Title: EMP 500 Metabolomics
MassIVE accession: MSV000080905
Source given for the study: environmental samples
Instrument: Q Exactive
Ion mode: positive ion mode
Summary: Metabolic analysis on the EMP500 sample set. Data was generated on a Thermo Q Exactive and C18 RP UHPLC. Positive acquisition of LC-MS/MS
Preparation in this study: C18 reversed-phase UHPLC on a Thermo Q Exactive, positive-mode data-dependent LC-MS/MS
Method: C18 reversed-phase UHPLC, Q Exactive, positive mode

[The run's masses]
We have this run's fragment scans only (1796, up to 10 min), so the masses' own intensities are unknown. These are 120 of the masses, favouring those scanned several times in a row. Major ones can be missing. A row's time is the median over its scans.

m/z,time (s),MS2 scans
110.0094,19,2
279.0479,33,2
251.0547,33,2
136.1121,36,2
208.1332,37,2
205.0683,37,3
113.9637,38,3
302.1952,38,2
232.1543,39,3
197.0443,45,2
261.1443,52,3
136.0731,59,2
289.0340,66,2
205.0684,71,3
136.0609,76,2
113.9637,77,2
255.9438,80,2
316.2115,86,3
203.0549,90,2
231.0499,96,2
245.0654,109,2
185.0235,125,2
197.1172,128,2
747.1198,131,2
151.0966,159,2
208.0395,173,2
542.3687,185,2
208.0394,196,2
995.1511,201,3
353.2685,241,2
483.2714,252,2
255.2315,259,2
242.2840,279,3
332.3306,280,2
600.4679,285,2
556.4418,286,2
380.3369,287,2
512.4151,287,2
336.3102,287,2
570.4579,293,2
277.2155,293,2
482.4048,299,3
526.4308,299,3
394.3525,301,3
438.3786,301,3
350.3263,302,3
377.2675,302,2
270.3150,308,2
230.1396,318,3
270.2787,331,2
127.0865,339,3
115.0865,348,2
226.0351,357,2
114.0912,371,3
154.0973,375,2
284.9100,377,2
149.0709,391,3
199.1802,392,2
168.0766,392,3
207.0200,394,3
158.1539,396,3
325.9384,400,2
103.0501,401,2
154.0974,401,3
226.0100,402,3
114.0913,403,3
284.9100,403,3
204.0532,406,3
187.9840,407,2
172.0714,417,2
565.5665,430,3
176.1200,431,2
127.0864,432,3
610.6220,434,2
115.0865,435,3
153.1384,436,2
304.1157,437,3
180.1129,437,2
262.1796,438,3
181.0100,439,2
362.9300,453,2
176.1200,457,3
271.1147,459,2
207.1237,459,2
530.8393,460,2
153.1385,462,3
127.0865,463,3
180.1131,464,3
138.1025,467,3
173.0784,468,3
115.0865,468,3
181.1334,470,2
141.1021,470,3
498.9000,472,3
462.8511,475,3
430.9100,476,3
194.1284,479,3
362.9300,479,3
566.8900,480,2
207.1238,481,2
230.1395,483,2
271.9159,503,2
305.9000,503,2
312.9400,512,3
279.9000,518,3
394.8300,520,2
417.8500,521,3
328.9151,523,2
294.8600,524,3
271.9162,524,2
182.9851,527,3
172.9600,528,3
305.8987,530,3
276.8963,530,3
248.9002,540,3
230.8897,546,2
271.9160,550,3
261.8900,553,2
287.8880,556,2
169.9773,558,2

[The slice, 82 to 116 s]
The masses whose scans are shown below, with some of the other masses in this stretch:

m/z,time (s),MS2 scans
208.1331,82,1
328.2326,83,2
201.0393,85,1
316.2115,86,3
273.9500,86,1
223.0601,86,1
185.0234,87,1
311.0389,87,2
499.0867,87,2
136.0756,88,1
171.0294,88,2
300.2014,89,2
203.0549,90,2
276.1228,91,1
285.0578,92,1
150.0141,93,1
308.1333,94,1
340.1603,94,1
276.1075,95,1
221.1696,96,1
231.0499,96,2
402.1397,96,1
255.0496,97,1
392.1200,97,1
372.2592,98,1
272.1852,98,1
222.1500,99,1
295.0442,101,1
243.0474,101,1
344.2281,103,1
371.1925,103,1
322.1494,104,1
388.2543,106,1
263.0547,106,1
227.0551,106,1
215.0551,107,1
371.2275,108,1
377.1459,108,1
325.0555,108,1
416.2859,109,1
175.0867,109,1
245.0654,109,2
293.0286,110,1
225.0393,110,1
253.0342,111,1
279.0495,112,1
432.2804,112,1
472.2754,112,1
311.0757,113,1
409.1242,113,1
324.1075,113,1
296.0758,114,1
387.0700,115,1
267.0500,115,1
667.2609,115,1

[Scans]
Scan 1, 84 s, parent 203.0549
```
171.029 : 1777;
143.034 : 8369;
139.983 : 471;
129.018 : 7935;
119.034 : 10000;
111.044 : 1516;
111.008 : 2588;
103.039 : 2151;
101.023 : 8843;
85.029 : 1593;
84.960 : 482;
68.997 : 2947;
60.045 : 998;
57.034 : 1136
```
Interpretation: Ion formula C8H11O6+; adduct and structure open. Confidence 1.00.
Assigned peaks: 57.034 = C3H5O+ | 68.997 = C3HO2+ | 85.029 = C4H5O2+ | 101.023 = C4H5O3+ | 103.039 = C4H7O3+ | 111.008 = C5H3O3+ loss of C3H8O3 | 111.044 = C6H7O2+ loss of C2H4O4 | 119.034 = C4H7O4+ loss of C4H4O2 | 129.018 = C5H5O4+ loss of C3H6O2 | 143.034 = C6H7O4+ loss of C2H4O2 | 171.029 = C7H7O5+ loss of CH4O
Chance of each structure: dimethyl 3,4-dioxohexanedioate, COC(=O)CC(=O)C(=O)CC(=O)OC as [M+H]+: 23% | dimethyl citrate, COC(=O)CC(O)(CC(=O)O)C(=O)OC as [M+H-H2O]+: 8% | COC(=O)CC(=O)CC(=O)C(=O)OC as [M+H]+ (in silico): 3% | other: 66%

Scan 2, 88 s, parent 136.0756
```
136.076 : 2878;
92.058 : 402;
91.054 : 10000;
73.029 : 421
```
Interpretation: Ion formula C8H10NO+; adduct and structure open. Confidence 0.99. Class: Benzene and substituted derivatives.
Assigned peaks: 91.054 = C7H7+ loss of CH3NO | 136.076 = C8H10NO+ (precursor)

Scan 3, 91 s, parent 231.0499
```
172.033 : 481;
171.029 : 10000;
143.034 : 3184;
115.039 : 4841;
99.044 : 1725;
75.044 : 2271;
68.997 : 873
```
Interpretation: Ion formula C9H11O7+; adduct and structure open. Confidence 0.98.
Assigned peaks: 68.997 = C3HO2+ | 75.044 = C3H7O2+ | 99.044 = C5H7O2+ | 115.039 = C5H7O3+ | 143.034 = C6H7O4+ loss of C3H4O3 | 171.029 = C7H7O5+ loss of C2H4O2

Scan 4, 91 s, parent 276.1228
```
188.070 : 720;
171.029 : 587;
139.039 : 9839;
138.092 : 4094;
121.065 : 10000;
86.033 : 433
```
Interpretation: Likely formula C15H17NO4 ([M+H]+, ion C15H18NO4+). Confidence 0.90.
Assigned peaks: 121.065 = C8H9O+ | 138.092 = C8H12NO+ | 139.039 = C7H7O3+ | 188.070 = C11H10NO2+ loss of C4H8O2

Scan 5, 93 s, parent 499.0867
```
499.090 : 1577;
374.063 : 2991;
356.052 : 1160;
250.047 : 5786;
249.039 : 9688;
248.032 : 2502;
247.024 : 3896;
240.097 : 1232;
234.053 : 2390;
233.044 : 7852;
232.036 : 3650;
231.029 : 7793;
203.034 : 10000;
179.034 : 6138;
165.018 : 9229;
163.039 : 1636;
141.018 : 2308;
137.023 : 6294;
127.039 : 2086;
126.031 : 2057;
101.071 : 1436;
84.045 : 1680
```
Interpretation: Ion formula C24H19O12+; adduct and structure open. Confidence 1.00. Class: Tannins.
Assigned peaks: 126.031 = C6H6O3+• | 127.039 = C6H7O3+ | 137.023 = C7H5O3+ | 141.018 = C6H5O4+ | 163.039 = C9H7O3+ | 165.018 = C8H5O4+ | 179.034 = C9H7O4+ | 203.034 = C11H7O4+ | 231.029 = C12H7O5+ | 232.036 = C12H8O5+• | 233.044 = C12H9O5+ | 234.053 = C12H10O5+• | 247.024 = C12H7O6+ | 248.032 = C12H8O6+• | 249.039 = C12H9O6+ | 250.047 = C12H10O6+• | 356.052 = C18H12O8+• | 374.063 = C18H14O9+• | 499.090 = C24H19O12+ (precursor)

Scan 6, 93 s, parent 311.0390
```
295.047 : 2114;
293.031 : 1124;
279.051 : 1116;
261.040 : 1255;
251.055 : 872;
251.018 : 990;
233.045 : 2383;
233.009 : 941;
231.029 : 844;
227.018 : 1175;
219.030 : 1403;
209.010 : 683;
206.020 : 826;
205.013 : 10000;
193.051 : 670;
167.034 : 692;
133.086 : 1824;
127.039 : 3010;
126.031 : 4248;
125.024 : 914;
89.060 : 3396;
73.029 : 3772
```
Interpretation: Best ion formula, uncertain: C13H11O9+. Confidence 0.83.
Assigned peaks: 73.029 = C3H5O2+ | 125.024 = C6H5O3+ | 126.031 = C6H6O3+• | 127.039 = C6H7O3+ | 167.034 = C8H7O4+ | 227.018 = C9H7O7+ loss of C4H4O2 | 231.029 = C12H7O5+ loss of CH4O4 | 233.045 = C12H9O5+ loss of CH2O4 | 251.018 = C11H7O7+ loss of C2H4O2 | 293.031 = C13H9O8+ loss of H2O

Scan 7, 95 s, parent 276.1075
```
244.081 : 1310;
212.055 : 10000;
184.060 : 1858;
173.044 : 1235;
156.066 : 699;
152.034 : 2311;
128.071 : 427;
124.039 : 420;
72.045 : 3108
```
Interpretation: Ion formula C11H18NO7+; adduct and structure open. Confidence 0.98.
Assigned peaks: 72.045 = C3H6NO+ | 124.039 = C6H6NO2+ | 128.071 = C6H10NO2+ | 156.066 = C7H10NO3+ | 173.044 = C7H9O5+ | 184.060 = C8H10NO4+ loss of C3H8O3 | 212.055 = C9H10NO5+ | 244.081 = C10H14NO6+ loss of CH4O

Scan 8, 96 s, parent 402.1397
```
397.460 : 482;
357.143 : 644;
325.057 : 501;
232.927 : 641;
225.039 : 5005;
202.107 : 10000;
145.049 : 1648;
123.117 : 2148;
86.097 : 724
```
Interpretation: Tentative formulas, best first: C17H24NO10+, score 0.69. Assuming C17H24NO10+: fragments: 325.057 C14H13O9+, 225.039 C10H9O6+, 202.107 C9H16NO4+, 145.049 C6H9O4+, 123.117 C9H15+.

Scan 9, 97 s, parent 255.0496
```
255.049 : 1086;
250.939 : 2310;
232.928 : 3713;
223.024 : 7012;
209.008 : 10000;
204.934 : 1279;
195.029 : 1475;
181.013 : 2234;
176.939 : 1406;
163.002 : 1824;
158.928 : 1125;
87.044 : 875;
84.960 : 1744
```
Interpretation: Likely formula C11H10O7 ([M+H]+, ion C11H11O7+). Confidence 0.92.
Assigned peaks: 87.044 = C4H7O2+ | 181.013 = C8H5O5+ loss of C3H6O2 | 195.029 = C9H7O5+ loss of C2H4O2 | 209.008 = C9H5O6+ loss of C2H6O | 223.024 = C10H7O6+ loss of CH4O | 255.049 = C11H11O7+ (precursor)
Chance of each structure for C11H10O7 [M+H]+: COC(=O)c1cc(=O)c(O)cc(O)c1C(=O)OC (in silico): 9% | COC(=O)C1=C(C(=O)OC)C(=O)C(OC)=CC1=O: 6% | trimethyl 5-oxocyclopenta-1,3-diene-1,2,4-tricarboxylate, COC(=O)C1=CC(C(=O)OC)=C(C(=O)OC)C1=O: 4% | other: 81%

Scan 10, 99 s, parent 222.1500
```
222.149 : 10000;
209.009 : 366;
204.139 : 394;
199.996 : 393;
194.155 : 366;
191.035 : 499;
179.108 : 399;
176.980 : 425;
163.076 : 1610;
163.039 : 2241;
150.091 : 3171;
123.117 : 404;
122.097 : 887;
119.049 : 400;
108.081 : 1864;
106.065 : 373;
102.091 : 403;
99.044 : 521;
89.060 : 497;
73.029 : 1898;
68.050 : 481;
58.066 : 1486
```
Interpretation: Best ion formula, uncertain: C13H20NO2+. Confidence 0.59.
Assigned peaks: 58.066 = C3H8N+ | 68.050 = C4H6N+ | 73.029 = C3H5O2+ | 99.044 = C5H7O2+ | 102.091 = C5H12NO+ | 106.065 = C7H8N+ | 108.081 = C7H10N+ | 119.049 = C8H7O+ | 122.097 = C8H12N+ | 123.117 = C9H15+ loss of C4H5NO2 | 150.091 = C9H12NO+ loss of C4H8O | 163.076 = C10H11O2+ loss of C3H9N | 179.108 = C11H15O2+ loss of C2H5N | 204.139 = C13H18NO+ loss of H2O | 222.149 = C13H20NO2+ (precursor)

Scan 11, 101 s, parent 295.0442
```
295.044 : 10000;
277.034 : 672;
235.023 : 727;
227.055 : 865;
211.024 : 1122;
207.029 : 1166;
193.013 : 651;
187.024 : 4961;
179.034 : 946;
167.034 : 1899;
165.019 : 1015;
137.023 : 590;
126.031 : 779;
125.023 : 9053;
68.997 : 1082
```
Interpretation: Ion formula C13H11O8+; adduct and structure open. Confidence 0.99.
Assigned peaks: 68.997 = C3HO2+ | 125.023 = C6H5O3+ | 137.023 = C7H5O3+ | 165.019 = C8H5O4+ | 167.034 = C8H7O4+ | 179.034 = C9H7O4+ | 187.024 = C7H7O6+ | 193.013 = C9H5O5+ | 207.029 = C10H7O5+ loss of C3H4O3 | 211.024 = C9H7O6+ loss of C4H4O2 | 235.023 = C11H7O6+ loss of C2H4O2 | 277.034 = C13H9O7+ loss of H2O | 295.044 = C13H11O8+ (precursor)

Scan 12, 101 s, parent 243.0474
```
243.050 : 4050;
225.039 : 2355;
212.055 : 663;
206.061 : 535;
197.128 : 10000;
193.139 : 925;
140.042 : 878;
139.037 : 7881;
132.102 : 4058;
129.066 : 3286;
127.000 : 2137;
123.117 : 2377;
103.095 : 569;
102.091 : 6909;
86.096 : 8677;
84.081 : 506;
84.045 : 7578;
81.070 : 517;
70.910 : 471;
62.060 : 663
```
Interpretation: Low-mass fragments fit 84.045 C4H6NO+, 62.060 C2H8NO+. Possible markers: 84.045 (glutamate or glutamine fragment).

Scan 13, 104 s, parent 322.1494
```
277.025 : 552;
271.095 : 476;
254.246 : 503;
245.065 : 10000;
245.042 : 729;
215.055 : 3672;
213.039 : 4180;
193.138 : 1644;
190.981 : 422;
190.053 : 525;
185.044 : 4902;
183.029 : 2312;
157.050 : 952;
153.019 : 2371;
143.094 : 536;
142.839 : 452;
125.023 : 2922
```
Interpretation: Likely formula C13H20O8 ([M+NH4]+, ion C13H24NO8+). Much of the strong signal is not assigned to this ion.

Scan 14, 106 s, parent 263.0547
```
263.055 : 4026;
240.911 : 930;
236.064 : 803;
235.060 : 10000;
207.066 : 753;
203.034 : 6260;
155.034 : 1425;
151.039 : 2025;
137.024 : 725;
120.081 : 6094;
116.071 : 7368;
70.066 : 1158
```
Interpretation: Mass differences fit CO to 235.060, C2H4O2 to 203.034. Low-mass fragments fit 116.071 C5H10NO2+, 70.066 C4H8N+.

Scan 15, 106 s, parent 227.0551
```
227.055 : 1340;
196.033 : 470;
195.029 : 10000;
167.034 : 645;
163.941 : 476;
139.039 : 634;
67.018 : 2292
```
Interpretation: Likely formula C10H10O6 ([M+H]+, ion C10H11O6+). Confidence 0.92.
Assigned peaks: 67.018 = C4H3O+ | 139.039 = C7H7O3+ loss of C3H4O3 | 167.034 = C8H7O4+ loss of C2H4O2 | 195.029 = C9H7O5+ loss of CH4O | 227.055 = C10H11O6+ (precursor)

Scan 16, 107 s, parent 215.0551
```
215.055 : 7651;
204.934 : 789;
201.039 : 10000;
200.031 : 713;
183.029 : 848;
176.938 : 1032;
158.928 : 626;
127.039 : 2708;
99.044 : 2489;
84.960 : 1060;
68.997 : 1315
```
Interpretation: Likely formula C9H10O6 ([M+H]+, ion C9H11O6+). Confidence 0.98.
Assigned peaks: 68.997 = C3HO2+ | 99.044 = C5H7O2+ | 127.039 = C6H7O3+ loss of C3H4O3 | 183.029 = C8H7O5+ loss of CH4O | 201.039 = C8H9O6+ loss of CH2 | 215.055 = C9H11O6+ (precursor)

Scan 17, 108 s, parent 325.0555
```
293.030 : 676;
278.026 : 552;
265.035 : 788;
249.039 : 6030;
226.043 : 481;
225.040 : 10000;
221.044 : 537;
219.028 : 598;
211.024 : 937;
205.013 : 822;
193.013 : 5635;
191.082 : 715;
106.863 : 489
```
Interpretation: Ion formula C14H13O9+; adduct and structure open. Confidence 0.93.
Assigned peaks: 193.013 = C9H5O5+ | 211.024 = C9H7O6+ | 219.028 = C11H7O5+ | 221.044 = C11H9O5+ | 225.040 = C10H9O6+ | 249.039 = C12H9O6+ loss of C2H4O3 | 265.035 = C12H9O7+ loss of C2H4O2 | 293.030 = C13H9O8+ loss of CH4O

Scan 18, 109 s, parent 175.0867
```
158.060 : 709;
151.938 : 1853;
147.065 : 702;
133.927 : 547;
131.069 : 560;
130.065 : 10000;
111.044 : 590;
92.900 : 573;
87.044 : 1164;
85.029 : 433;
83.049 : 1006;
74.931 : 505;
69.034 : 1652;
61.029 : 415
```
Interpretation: Likely formula C10H10N2O ([M+H]+, ion C10H11N2O+). Confidence 0.94. Class: Indoles and derivatives.
Assigned peaks: 69.034 = C4H5O+ | 83.049 = C5H7O+ loss of C5H4N2 | 130.065 = C9H8N+ loss of CH3NO | 158.060 = C10H8NO+ loss of NH3

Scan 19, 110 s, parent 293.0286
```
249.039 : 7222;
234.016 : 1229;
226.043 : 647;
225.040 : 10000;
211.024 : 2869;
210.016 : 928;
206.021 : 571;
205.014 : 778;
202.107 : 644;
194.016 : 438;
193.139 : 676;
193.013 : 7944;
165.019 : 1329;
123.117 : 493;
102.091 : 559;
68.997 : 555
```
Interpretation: Likely formula C13H8O8 ([M+H]+, ion C13H9O8+). Confidence 0.77.
Assigned peaks: 68.997 = C3HO2+ | 165.019 = C8H5O4+ | 193.013 = C9H5O5+ | 211.024 = C9H7O6+ loss of C4H2O2 | 234.016 = C11H6O6+• | 249.039 = C12H9O6+ loss of CO2

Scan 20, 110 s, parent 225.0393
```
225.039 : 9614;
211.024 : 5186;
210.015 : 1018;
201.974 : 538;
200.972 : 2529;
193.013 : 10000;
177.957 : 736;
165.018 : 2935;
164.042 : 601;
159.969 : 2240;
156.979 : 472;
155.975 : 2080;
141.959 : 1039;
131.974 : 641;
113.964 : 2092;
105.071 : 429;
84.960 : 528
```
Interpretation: Likely formula C10H8O6 ([M+H]+, ion C10H9O6+). Confidence 0.74.
Assigned peaks: 165.018 = C8H5O4+ loss of C2H4O2 | 193.013 = C9H5O5+ loss of CH4O | 210.015 = C9H6O6+• | 211.024 = C9H7O6+ loss of CH2 | 225.039 = C10H9O6+ (precursor)

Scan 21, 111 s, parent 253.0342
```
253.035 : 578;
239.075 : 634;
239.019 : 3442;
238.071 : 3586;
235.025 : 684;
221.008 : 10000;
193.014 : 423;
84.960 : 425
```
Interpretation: Likely formula C11H8O7 ([M+H]+, ion C11H9O7+). Confidence 0.95.
Assigned peaks: 193.014 = C9H5O5+ loss of C2H4O2 | 235.025 = C11H7O6+ loss of H2O | 239.019 = C10H7O7+ loss of CH2 | 253.035 = C11H9O7+ (precursor)
Chance of each structure for C11H8O7 [M+H]+: COC(=O)c1c(O)c(O)c(=O)cc2c1C(=O)OC2: 40% | COC(=O)c1c(C(=O)O)oc2cc(O)c(O)cc12 (in silico): 3% | other: 57%

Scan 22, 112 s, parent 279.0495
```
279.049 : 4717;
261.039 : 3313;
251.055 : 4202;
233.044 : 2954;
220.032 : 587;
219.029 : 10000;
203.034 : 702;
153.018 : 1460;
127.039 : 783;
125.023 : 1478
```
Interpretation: Ion formula C13H11O7+; adduct and structure open. Confidence 0.99.
Assigned peaks: 125.023 = C6H5O3+ | 127.039 = C6H7O3+ | 153.018 = C7H5O4+ | 203.034 = C11H7O4+ loss of C2H4O3 | 219.029 = C11H7O5+ loss of C2H4O2 | 233.044 = C12H9O5+ loss of CH2O2 | 251.055 = C12H11O6+ loss of CO | 261.039 = C13H9O6+ loss of H2O | 279.049 = C13H11O7+ (precursor)

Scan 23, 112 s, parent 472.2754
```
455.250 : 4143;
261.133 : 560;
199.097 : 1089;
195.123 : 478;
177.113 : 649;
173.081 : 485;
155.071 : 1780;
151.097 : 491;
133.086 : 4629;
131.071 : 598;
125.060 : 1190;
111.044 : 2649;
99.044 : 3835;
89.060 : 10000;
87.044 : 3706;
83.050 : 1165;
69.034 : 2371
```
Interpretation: Likely formula C20H38O11 ([M+NH4]+, ion C20H42NO11+). Confidence 0.96.
Assigned peaks: 69.034 = C4H5O+ | 83.050 = C5H7O+ | 87.044 = C4H7O2+ | 89.060 = C4H9O2+ | 99.044 = C5H7O2+ | 111.044 = C6H7O2+ | 125.060 = C7H9O2+ | 131.071 = C6H11O3+ | 133.086 = C6H13O3+ | 151.097 = C6H15O4+ | 155.071 = C8H11O3+ | 173.081 = C8H13O4+ | 195.123 = C8H19O5+ | 199.097 = C10H15O4+ | 455.250 = C20H39O11+ loss of NH3
Chance of each structure for C20H38O11 [M+NH4]+: OCCOCCOCCOCCOC1COC2C(OCCOCCOCCO)COC12 (in silico): 12% | OCCOCCOCCOCCOC=COC=COCCOCCOCCOCCO (in silico): 3% | other: 85%

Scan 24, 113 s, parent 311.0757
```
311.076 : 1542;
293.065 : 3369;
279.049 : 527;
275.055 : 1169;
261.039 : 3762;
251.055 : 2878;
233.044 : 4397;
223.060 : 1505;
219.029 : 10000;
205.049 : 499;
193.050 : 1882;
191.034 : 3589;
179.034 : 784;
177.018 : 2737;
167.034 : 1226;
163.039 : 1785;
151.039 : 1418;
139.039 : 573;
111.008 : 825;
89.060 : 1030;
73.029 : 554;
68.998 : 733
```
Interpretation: Likely formula C14H14O8 ([M+H]+, ion C14H15O8+). Confidence 0.97.
Assigned peaks: 68.998 = C3HO2+ | 73.029 = C3H5O2+ | 89.060 = C4H9O2+ | 111.008 = C5H3O3+ | 139.039 = C7H7O3+ | 151.039 = C8H7O3+ | 163.039 = C9H7O3+ | 167.034 = C8H7O4+ | 177.018 = C9H5O4+ | 179.034 = C9H7O4+ | 191.034 = C10H7O4+ | 193.050 = C10H9O4+ | 205.049 = C11H9O4+ | 219.029 = C11H7O5+ loss of C3H8O3 | 223.060 = C11H11O5+ loss of C3H4O3 | 233.044 = C12H9O5+ loss of C2H6O3 | 251.055 = C12H11O6+ loss of C2H4O2 | 261.039 = C13H9O6+ | 275.055 = C14H11O6+ loss of 2 H2O | 279.049 = C13H11O7+ loss of CH4O | 293.065 = C14H13O7+ loss of H2O | 311.076 = C14H15O8+ (precursor)

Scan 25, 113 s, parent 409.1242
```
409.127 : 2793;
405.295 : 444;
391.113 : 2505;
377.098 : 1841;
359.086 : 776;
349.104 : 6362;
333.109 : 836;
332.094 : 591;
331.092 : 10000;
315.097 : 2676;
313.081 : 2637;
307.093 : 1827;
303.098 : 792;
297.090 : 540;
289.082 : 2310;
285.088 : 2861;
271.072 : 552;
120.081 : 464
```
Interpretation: Mass differences fit H2O to 391.113, CH4O to 377.098, C2H4O2 to 349.104. Tentative formulas, best first: C18H21N2O9+, score 0.76; C19H25N2O4S2+, score 0.12. The first would be C18H20N2O9 as [M+H]+. Assuming C18H21N2O9+: assigned ions: 391.113 C18H19N2O8+, 377.098 C17H17N2O8+, 359.086 C17H15N2O7+, 349.104 C16H17N2O7+, 333.109 C16H17N2O6+, 331.092 C16H15N2O6+, 315.097 C16H15N2O5+, 313.081 C16H13N2O5+, 307.093 C14H15N2O6+, 303.098 C15H15N2O5+, 289.082 C14H13N2O5+, 285.088 C15H13N2O4+, 271.072 C14H11N2O4+, 120.081 C8H10N+.

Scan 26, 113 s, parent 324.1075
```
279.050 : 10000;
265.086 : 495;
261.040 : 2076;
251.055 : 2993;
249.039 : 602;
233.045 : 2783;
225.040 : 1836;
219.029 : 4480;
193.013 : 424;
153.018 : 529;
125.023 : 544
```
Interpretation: Ion formula C15H18NO7+; adduct and structure open. Confidence 0.94.
Assigned peaks: 125.023 = C6H5O3+ | 153.018 = C7H5O4+ | 193.013 = C9H5O5+ | 219.029 = C11H7O5+ | 225.040 = C10H9O6+ loss of C5H9NO | 233.045 = C12H9O5+ loss of C3H9NO2 | 249.039 = C12H9O6+ loss of C3H9NO | 251.055 = C12H11O6+ loss of C3H7NO | 261.040 = C13H9O6+ | 279.050 = C13H11O7+ loss of C2H7N

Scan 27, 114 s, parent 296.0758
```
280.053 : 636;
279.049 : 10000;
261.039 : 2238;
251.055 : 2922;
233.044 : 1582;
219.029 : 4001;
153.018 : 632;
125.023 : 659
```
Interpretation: Likely formula C13H10O7 ([M+NH4]+, ion C13H14NO7+). Confidence 0.99.
Assigned peaks: 125.023 = C6H5O3+ | 153.018 = C7H5O4+ | 219.029 = C11H7O5+ loss of C2H7NO2 | 233.044 = C12H9O5+ loss of CH5NO2 | 251.055 = C12H11O6+ loss of CH3NO | 261.039 = C13H9O6+ loss of H2O + NH3 | 279.049 = C13H11O7+ loss of NH3

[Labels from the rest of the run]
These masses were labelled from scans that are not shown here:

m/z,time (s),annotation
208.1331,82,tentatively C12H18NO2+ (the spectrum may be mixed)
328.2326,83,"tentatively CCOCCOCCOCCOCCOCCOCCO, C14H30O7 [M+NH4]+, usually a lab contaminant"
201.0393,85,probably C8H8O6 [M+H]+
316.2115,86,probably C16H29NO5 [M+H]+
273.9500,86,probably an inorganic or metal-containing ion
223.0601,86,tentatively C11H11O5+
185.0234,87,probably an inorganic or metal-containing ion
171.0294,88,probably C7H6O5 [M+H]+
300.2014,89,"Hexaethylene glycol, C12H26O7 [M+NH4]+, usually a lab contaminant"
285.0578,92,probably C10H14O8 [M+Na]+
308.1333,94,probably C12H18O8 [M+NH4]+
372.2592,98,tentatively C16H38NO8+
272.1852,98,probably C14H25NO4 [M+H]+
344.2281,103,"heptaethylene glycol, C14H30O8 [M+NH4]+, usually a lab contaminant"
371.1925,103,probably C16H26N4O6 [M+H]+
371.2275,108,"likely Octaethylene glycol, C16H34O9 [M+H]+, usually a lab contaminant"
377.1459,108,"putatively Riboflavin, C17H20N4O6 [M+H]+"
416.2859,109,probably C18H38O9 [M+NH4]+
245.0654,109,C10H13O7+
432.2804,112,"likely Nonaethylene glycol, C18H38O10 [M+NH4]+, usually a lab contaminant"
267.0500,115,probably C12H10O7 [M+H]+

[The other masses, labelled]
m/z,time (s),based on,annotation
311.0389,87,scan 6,tentatively C13H11O9+
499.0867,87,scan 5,C24H19O12+
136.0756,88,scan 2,C8H10NO+
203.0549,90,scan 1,C8H11O6+
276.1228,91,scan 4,probably C15H17NO4 [M+H]+
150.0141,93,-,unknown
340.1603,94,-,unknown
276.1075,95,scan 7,C11H18NO7+
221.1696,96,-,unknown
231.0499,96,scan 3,C9H11O7+
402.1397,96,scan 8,unknown
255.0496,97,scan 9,probably C11H10O7 [M+H]+
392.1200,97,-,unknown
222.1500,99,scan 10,tentatively C13H20NO2+
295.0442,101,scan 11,C13H11O8+
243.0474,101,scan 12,unknown
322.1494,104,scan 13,probably C13H20O8 [M+NH4]+ (the spectrum may be mixed)
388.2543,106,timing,"probably [M+NH4]+ of the molecule that gives 371.2275 (likely Octaethylene glycol), usually a lab contaminant"
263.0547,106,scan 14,unknown
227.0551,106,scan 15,probably C10H10O6 [M+H]+
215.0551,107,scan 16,probably C9H10O6 [M+H]+
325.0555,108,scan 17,C14H13O9+
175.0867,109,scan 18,probably C10H10N2O [M+H]+
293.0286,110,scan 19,probably C13H8O8 [M+H]+
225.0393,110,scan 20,probably C10H8O6 [M+H]+
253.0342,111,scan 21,probably C11H8O7 [M+H]+
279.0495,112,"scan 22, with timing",probably [M+H]+ of the molecule that gives 296.0758 (C13H10O7)
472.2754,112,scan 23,"probably C20H38O11 [M+NH4]+, in a PEG-type series, so probably a contaminant"
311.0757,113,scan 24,probably C14H14O8 [M+H]+
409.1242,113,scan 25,unknown
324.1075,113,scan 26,C15H18NO7+
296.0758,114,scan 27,probably C13H10O7 [M+NH4]+
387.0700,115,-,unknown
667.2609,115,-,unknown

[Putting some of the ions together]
- At 108 s, 2 masses probably come from one molecule, likely Octaethylene glycol (C16H34O9), usually a lab contaminant: 371.2275 [M+H]+ and 388.2543 [M+NH4]+.
- At 114 s, 2 masses probably come from one molecule, C13H10O7: 296.0758 [M+NH4]+ and 279.0495 [M+H]+.